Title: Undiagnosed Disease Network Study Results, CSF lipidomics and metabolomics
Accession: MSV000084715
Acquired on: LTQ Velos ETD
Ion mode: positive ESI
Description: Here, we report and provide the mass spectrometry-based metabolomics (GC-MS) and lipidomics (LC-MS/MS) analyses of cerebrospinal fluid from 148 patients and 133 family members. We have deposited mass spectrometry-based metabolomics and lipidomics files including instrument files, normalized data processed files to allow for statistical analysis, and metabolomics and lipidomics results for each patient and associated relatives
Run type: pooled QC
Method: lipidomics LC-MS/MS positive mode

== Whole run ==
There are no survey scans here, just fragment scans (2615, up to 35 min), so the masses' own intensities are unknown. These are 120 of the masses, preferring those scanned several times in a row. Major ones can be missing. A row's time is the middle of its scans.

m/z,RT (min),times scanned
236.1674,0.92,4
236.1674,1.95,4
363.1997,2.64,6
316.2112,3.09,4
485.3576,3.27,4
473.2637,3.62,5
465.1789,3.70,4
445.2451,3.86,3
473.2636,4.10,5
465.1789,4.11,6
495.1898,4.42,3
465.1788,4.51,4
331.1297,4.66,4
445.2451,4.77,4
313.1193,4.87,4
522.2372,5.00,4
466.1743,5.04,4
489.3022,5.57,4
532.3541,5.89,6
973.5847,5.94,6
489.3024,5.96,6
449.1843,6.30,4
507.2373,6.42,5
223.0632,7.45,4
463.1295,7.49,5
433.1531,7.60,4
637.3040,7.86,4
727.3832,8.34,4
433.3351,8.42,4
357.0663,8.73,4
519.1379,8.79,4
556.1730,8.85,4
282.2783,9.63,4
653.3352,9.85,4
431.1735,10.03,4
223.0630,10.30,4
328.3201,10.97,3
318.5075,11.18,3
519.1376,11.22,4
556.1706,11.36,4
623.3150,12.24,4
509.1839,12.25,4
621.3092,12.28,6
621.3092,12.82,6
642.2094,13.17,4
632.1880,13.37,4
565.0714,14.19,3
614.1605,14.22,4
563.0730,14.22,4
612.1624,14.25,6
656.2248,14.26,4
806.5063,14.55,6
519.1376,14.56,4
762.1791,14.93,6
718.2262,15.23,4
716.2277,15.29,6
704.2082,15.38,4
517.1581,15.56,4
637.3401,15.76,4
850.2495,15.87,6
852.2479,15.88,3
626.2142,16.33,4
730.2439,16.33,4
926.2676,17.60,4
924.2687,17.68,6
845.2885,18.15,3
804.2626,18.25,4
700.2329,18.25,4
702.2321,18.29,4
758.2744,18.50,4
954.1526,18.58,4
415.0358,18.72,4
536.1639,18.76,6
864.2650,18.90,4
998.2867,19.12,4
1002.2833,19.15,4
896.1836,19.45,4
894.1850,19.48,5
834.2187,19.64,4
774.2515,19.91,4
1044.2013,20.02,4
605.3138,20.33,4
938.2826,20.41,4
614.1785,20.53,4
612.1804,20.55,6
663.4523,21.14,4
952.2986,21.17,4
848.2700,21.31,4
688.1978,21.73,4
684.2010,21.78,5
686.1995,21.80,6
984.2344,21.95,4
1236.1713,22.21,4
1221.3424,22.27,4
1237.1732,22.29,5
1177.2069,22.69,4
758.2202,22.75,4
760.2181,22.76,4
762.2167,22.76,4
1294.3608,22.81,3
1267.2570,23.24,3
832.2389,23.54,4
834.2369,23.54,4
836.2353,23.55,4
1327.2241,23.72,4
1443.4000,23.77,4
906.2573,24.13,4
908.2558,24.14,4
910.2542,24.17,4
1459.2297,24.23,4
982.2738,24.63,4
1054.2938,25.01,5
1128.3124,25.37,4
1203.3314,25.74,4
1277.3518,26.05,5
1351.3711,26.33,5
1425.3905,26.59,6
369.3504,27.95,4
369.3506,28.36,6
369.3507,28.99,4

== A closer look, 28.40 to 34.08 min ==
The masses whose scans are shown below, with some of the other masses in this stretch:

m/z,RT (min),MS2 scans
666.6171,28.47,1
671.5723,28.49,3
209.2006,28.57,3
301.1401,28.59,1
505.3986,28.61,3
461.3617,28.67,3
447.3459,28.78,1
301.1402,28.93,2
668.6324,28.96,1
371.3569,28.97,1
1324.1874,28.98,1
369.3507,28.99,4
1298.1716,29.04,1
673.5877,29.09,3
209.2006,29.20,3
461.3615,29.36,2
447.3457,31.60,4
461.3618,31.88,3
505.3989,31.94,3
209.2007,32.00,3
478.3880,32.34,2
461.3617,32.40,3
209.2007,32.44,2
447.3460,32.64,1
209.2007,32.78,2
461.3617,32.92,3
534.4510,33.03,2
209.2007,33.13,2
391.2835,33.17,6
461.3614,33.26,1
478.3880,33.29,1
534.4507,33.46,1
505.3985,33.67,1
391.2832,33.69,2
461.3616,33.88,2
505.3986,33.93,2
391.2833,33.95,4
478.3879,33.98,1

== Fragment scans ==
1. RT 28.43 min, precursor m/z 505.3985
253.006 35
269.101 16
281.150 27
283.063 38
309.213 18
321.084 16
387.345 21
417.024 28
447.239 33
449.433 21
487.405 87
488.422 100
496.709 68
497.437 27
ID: Best ion formula, uncertain: C30H53N2O4+. A better scan would help confirm this. Some main peaks are unassigned, so the spectrum may be mixed.

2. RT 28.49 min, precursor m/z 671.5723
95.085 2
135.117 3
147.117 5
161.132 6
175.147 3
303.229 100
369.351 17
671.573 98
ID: A weak lead: CE 18:2, C45H76O2, [M+Na]+.
Peak assignments: 147.117 = C11H15+ | 161.132 = C12H17+ | 303.229 = C18H32NaO2+ | 671.573 = C45H76NaO2+ (precursor)

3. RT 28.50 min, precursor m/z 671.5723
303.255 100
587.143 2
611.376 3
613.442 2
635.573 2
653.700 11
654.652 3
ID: The ion is C45H76NaO2+. A better scan would help confirm this.

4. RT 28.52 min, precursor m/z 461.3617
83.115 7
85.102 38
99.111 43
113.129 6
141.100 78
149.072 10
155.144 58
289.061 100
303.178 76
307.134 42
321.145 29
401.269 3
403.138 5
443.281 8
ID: Best ion formula, uncertain: C29H49O4+. A better scan would help confirm this. Some main peaks are unassigned, so the spectrum may be mixed.

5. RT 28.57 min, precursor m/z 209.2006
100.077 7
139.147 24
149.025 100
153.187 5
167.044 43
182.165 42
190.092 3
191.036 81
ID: The ion is C13H25N2+. A better scan would help confirm this. Some main peaks are unassigned, so the spectrum may be mixed.

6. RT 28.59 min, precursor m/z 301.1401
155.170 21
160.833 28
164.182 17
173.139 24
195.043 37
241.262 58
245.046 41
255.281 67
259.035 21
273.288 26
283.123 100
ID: Best ion formula, uncertain: C16H22NaO4+. A better scan would help confirm this.

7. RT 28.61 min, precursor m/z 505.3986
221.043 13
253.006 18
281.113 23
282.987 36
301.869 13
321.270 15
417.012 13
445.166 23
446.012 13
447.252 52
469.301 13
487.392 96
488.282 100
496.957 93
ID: Best ion formula, uncertain: C30H53N2O4+. A better scan would help confirm this.

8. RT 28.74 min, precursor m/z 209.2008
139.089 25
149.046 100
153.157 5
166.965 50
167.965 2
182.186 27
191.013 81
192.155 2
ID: The ion is C13H25N2+. A better scan would help confirm this. Some main peaks are unassigned, so the spectrum may be mixed.

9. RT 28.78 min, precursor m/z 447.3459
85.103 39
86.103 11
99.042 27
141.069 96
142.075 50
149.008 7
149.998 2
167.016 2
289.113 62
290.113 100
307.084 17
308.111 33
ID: Best ion formula, uncertain: C28H47O4+. A better scan would help confirm this. Some main peaks are unassigned, so the spectrum may be mixed.

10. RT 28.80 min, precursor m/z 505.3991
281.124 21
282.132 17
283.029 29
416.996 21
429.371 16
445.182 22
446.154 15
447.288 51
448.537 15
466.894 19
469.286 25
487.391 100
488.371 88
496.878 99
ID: Best ion formula, uncertain: C30H53N2O4+.

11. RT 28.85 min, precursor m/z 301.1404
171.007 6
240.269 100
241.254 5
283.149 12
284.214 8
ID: Best ion formula, uncertain: C16H22NaO4+. A better scan would help confirm this.

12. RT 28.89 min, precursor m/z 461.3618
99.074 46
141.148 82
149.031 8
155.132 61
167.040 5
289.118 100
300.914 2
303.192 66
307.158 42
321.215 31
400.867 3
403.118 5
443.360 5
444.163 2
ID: Best ion formula, uncertain: C29H49O4+. Another ion of the same compound would help confirm this. Some main peaks are unassigned, so the spectrum may be mixed.

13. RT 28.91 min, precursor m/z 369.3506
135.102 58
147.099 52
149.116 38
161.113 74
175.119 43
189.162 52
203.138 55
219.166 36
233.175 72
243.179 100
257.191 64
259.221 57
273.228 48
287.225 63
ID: Best ion formula, uncertain: C27H45+. A better scan would help confirm this. Some main peaks are unassigned, so the spectrum may be mixed.

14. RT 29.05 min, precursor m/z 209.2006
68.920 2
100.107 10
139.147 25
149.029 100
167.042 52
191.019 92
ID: The ion is C13H25N2+. A better scan would help confirm this. Some main peaks are unassigned, so the spectrum may be mixed.

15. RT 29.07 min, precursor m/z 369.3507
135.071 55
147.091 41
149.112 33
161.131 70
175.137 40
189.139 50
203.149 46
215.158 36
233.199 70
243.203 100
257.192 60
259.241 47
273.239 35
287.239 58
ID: Best ion formula, uncertain: C27H45+. A better scan would help confirm this. Some main peaks are unassigned, so the spectrum may be mixed.

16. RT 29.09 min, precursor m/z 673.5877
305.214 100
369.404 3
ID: The ion is C45H78NaO2+. A better scan would help confirm this. Some main peaks are unassigned, so the spectrum may be mixed.

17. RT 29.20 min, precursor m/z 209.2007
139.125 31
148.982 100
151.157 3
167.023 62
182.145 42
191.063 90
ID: The ion is C13H25N2+. A better scan would help confirm this. Some main peaks are unassigned, so the spectrum may be mixed.

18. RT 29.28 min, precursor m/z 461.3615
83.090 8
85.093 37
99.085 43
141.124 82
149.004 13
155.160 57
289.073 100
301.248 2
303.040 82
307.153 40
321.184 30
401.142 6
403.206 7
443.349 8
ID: Best ion formula, uncertain: C29H49O4+. Another ion of the same compound would help confirm this. Some main peaks are unassigned, so the spectrum may be mixed.

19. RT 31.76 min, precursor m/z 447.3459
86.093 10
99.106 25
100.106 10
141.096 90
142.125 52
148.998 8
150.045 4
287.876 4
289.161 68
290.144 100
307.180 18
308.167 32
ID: Best ion formula, uncertain: C28H47O4+. A better scan would help confirm this. Some main peaks are unassigned, so the spectrum may be mixed.

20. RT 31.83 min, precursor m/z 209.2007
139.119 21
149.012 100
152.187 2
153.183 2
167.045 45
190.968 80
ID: Best ion formula, uncertain: C13H25N2+. A better scan would help confirm this. Some main peaks are unassigned, so the spectrum may be mixed.

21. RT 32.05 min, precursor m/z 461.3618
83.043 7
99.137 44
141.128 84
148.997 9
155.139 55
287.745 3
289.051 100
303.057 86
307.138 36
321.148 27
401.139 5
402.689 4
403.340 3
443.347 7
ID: Best ion formula, uncertain: C29H49O4+. Another ion of the same compound would help confirm this. Some main peaks are unassigned, so the spectrum may be mixed.

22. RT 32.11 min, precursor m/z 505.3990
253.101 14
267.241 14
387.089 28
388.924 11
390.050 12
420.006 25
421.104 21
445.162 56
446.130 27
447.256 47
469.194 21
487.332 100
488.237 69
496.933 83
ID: Best ion formula, uncertain: C30H53N2O4+. A better scan would help confirm this. Some main peaks are unassigned, so the spectrum may be mixed.

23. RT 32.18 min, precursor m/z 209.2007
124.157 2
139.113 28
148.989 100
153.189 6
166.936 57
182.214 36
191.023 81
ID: Best ion formula, uncertain: C13H25N2+. A better scan would help confirm this. Some main peaks are unassigned, so the spectrum may be mixed.

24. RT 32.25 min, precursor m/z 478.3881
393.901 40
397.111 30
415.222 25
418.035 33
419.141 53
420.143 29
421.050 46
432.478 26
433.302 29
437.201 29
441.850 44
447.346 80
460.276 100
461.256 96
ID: Best ion formula, uncertain: C29H52NO4+. A better scan would help confirm this. Some main peaks are unassigned, so the spectrum may be mixed.

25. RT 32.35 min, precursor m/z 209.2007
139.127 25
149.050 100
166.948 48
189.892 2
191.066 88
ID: Best ion formula, uncertain: C13H25N2+. A better scan would help confirm this. Some main peaks are unassigned, so the spectrum may be mixed.

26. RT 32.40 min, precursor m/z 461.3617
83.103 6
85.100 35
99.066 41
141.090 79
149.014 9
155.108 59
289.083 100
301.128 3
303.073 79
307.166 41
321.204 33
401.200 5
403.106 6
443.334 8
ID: Best ion formula, uncertain: C29H49O4+. Another ion of the same compound would help confirm this.

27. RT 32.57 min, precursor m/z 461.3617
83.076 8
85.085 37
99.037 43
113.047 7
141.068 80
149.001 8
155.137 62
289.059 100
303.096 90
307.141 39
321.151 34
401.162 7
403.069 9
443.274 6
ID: Best ion formula, uncertain: C29H49O4+. Another ion of the same compound would help confirm this. Some main peaks are unassigned, so the spectrum may be mixed.

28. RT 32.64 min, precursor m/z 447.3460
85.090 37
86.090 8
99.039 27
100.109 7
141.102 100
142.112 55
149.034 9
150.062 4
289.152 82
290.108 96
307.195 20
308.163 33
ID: Best ion formula, uncertain: C28H47O4+. A better scan would help confirm this. Some main peaks are unassigned, so the spectrum may be mixed.

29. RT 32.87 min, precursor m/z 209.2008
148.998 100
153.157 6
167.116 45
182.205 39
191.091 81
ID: The ion is C13H25N2+. A better scan would help confirm this. Some main peaks are unassigned, so the spectrum may be mixed.

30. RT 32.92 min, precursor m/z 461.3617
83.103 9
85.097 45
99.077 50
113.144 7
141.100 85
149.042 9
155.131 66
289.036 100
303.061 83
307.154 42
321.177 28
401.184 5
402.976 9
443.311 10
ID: Best ion formula, uncertain: C29H49O4+. Another ion of the same compound would help confirm this. Some main peaks are unassigned, so the spectrum may be mixed.

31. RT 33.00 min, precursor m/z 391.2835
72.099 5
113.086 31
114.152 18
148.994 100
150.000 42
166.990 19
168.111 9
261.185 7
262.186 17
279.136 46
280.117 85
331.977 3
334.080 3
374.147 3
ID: Best ion formula, uncertain: C24H39O4+. A better scan would help confirm this. Some main peaks are unassigned, so the spectrum may be mixed.

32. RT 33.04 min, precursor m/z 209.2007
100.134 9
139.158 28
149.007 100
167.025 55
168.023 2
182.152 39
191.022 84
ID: The ion is C13H25N2+. A better scan would help confirm this. Some main peaks are unassigned, so the spectrum may be mixed.

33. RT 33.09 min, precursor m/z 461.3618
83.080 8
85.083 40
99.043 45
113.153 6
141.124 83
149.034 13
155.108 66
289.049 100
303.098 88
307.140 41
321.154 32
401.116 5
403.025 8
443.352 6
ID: Best ion formula, uncertain: C29H49O4+. Another ion of the same compound would help confirm this. Some main peaks are unassigned, so the spectrum may be mixed.

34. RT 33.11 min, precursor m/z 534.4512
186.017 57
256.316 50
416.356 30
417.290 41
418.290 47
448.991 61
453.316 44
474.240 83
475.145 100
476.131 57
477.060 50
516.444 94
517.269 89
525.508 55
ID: Best ion formula, uncertain: C33H60NO4+. A better scan would help confirm this. Some main peaks are unassigned, so the spectrum may be mixed.

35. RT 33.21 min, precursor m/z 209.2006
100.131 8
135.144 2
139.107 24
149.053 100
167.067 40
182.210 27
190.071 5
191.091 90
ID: Likely siloxane background ion. A better scan would help confirm this.

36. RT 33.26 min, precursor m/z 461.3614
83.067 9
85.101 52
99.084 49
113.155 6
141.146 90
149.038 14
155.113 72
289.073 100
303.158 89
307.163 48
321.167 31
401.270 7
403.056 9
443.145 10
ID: Best ion formula, uncertain: C29H49O4+. Another ion of the same compound would help confirm this. Some main peaks are unassigned, so the spectrum may be mixed.

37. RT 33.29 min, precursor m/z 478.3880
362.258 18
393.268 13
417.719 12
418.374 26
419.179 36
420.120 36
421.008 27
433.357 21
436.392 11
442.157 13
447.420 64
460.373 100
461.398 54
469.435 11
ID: Best ion formula, uncertain: C29H52NO4+. A better scan would help confirm this. Some main peaks are unassigned, so the spectrum may be mixed.

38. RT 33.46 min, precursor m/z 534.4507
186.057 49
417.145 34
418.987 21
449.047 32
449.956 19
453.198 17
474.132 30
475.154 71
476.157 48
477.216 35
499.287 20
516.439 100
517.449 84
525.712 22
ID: Best ion formula, uncertain: C33H60NO4+.

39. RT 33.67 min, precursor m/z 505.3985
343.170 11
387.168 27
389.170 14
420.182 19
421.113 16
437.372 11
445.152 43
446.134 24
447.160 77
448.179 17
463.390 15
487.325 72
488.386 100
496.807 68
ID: Best ion formula, uncertain: C30H53N2O4+. A better scan would help confirm this. Some main peaks are unassigned, so the spectrum may be mixed.

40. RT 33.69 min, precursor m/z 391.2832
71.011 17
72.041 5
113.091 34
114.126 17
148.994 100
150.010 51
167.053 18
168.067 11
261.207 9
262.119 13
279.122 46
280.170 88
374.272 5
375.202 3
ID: Best ion formula, uncertain: C24H39O4+. A better scan would help confirm this. Some main peaks are unassigned, so the spectrum may be mixed.

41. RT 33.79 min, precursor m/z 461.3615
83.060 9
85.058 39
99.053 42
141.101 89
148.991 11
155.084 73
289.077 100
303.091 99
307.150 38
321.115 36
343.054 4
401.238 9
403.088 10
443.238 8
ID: Best ion formula, uncertain: C29H49O4+. Another ion of the same compound would help confirm this. Some main peaks are unassigned, so the spectrum may be mixed.

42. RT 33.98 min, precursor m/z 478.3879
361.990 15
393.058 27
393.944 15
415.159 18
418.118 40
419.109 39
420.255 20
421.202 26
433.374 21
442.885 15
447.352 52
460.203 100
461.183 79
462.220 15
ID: Best ion formula, uncertain: C29H52NO4+. A better scan would help confirm this. Some main peaks are unassigned, so the spectrum may be mixed.

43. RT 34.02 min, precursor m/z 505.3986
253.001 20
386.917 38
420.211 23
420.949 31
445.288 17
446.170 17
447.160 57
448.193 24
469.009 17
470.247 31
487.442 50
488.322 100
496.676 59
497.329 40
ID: Best ion formula, uncertain: C30H53N2O4+. A better scan would help confirm this. Some main peaks are unassigned, so the spectrum may be mixed.

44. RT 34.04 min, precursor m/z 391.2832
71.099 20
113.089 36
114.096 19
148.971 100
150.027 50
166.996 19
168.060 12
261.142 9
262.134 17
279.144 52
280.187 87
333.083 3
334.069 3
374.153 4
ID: Best ion formula, uncertain: C24H39O4+. A better scan would help confirm this. Some main peaks are unassigned, so the spectrum may be mixed.

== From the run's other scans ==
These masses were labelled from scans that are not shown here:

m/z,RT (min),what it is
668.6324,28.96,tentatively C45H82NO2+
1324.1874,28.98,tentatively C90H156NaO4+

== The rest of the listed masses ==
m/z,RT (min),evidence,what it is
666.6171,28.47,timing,probably [M+NH4]+ of the molecule that gives 671.5723 (tentatively CE 18:2)
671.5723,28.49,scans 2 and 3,"tentatively CE 18:2, C45H76O2 [M+Na]+"
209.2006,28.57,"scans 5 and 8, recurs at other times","probably C13H25N2+ (the spectrum may be mixed) (perhaps background, or a peak's tail)"
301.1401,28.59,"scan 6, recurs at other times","tentatively C16H22NaO4+ (perhaps background, or a peak's tail)"
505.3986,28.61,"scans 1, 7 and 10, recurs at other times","tentatively C30H53N2O4+ (the spectrum may be mixed) (perhaps background, or a peak's tail)"
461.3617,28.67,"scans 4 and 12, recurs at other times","tentatively C29H49O4+ (the spectrum may be mixed) (perhaps background, or a peak's tail)"
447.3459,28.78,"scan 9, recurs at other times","tentatively C28H47O4+ (the spectrum may be mixed) (perhaps background, or a peak's tail)"
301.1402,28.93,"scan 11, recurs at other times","tentatively C16H22NaO4+ (perhaps background, or a peak's tail)"
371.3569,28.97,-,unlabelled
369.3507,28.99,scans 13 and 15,tentatively C27H45+ (the spectrum may be mixed)
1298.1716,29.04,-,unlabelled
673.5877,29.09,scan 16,probably C45H78NaO2+ (the spectrum may be mixed)
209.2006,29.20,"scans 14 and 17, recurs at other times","probably C13H25N2+ (the spectrum may be mixed) (perhaps background, or a peak's tail)"
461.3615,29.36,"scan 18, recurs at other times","tentatively C29H49O4+ (the spectrum may be mixed) (perhaps background, or a peak's tail)"
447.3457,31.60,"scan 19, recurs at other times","tentatively C28H47O4+ (the spectrum may be mixed) (perhaps background, or a peak's tail)"
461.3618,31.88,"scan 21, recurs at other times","tentatively C29H49O4+ (the spectrum may be mixed) (perhaps background, or a peak's tail)"
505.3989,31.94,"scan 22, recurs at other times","tentatively C30H53N2O4+ (the spectrum may be mixed) (perhaps background, or a peak's tail)"
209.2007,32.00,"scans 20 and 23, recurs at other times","tentatively C13H25N2+ (the spectrum may be mixed) (perhaps background, or a peak's tail)"
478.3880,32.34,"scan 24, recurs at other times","tentatively C29H52NO4+ (the spectrum may be mixed) (perhaps background, or a peak's tail)"
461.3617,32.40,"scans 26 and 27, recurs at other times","tentatively C29H49O4+ (perhaps background, or a peak's tail)"
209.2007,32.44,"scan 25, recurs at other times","tentatively C13H25N2+ (the spectrum may be mixed) (perhaps background, or a peak's tail)"
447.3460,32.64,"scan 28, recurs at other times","tentatively C28H47O4+ (the spectrum may be mixed) (perhaps background, or a peak's tail)"
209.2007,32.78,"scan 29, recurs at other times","probably C13H25N2+ (the spectrum may be mixed) (perhaps background, or a peak's tail)"
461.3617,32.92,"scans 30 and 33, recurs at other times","tentatively C29H49O4+ (the spectrum may be mixed) (perhaps background, or a peak's tail)"
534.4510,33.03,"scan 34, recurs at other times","tentatively C33H60NO4+ (the spectrum may be mixed) (perhaps background, or a peak's tail)"
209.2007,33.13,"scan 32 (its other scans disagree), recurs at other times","probably C13H25N2+ (the spectrum may be mixed) (perhaps background, or a peak's tail)"
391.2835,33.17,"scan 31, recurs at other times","tentatively C24H39O4+ (the spectrum may be mixed) (perhaps background, or a peak's tail)"
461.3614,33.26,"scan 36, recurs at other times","tentatively C29H49O4+ (the spectrum may be mixed) (perhaps background, or a peak's tail)"
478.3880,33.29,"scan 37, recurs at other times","tentatively C29H52NO4+ (the spectrum may be mixed) (perhaps background, or a peak's tail)"
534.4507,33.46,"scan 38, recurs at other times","tentatively C33H60NO4+ (perhaps background, or a peak's tail)"
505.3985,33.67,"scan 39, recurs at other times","tentatively C30H53N2O4+ (the spectrum may be mixed) (perhaps background, or a peak's tail)"
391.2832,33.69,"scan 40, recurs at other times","tentatively C24H39O4+ (the spectrum may be mixed) (perhaps background, or a peak's tail)"
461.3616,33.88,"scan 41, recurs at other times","tentatively C29H49O4+ (the spectrum may be mixed) (perhaps background, or a peak's tail)"
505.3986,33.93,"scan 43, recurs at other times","tentatively C30H53N2O4+ (the spectrum may be mixed) (perhaps background, or a peak's tail)"
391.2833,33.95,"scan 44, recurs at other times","tentatively C24H39O4+ (the spectrum may be mixed) (perhaps background, or a peak's tail)"
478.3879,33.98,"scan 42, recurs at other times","tentatively C29H52NO4+ (the spectrum may be mixed) (perhaps background, or a peak's tail)"

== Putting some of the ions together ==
- At 28.49 min, 2 masses probably come from one molecule, tentatively CE 18:2 (C45H76O2): 671.5723 [M+Na]+ and 666.6171 [M+NH4]+.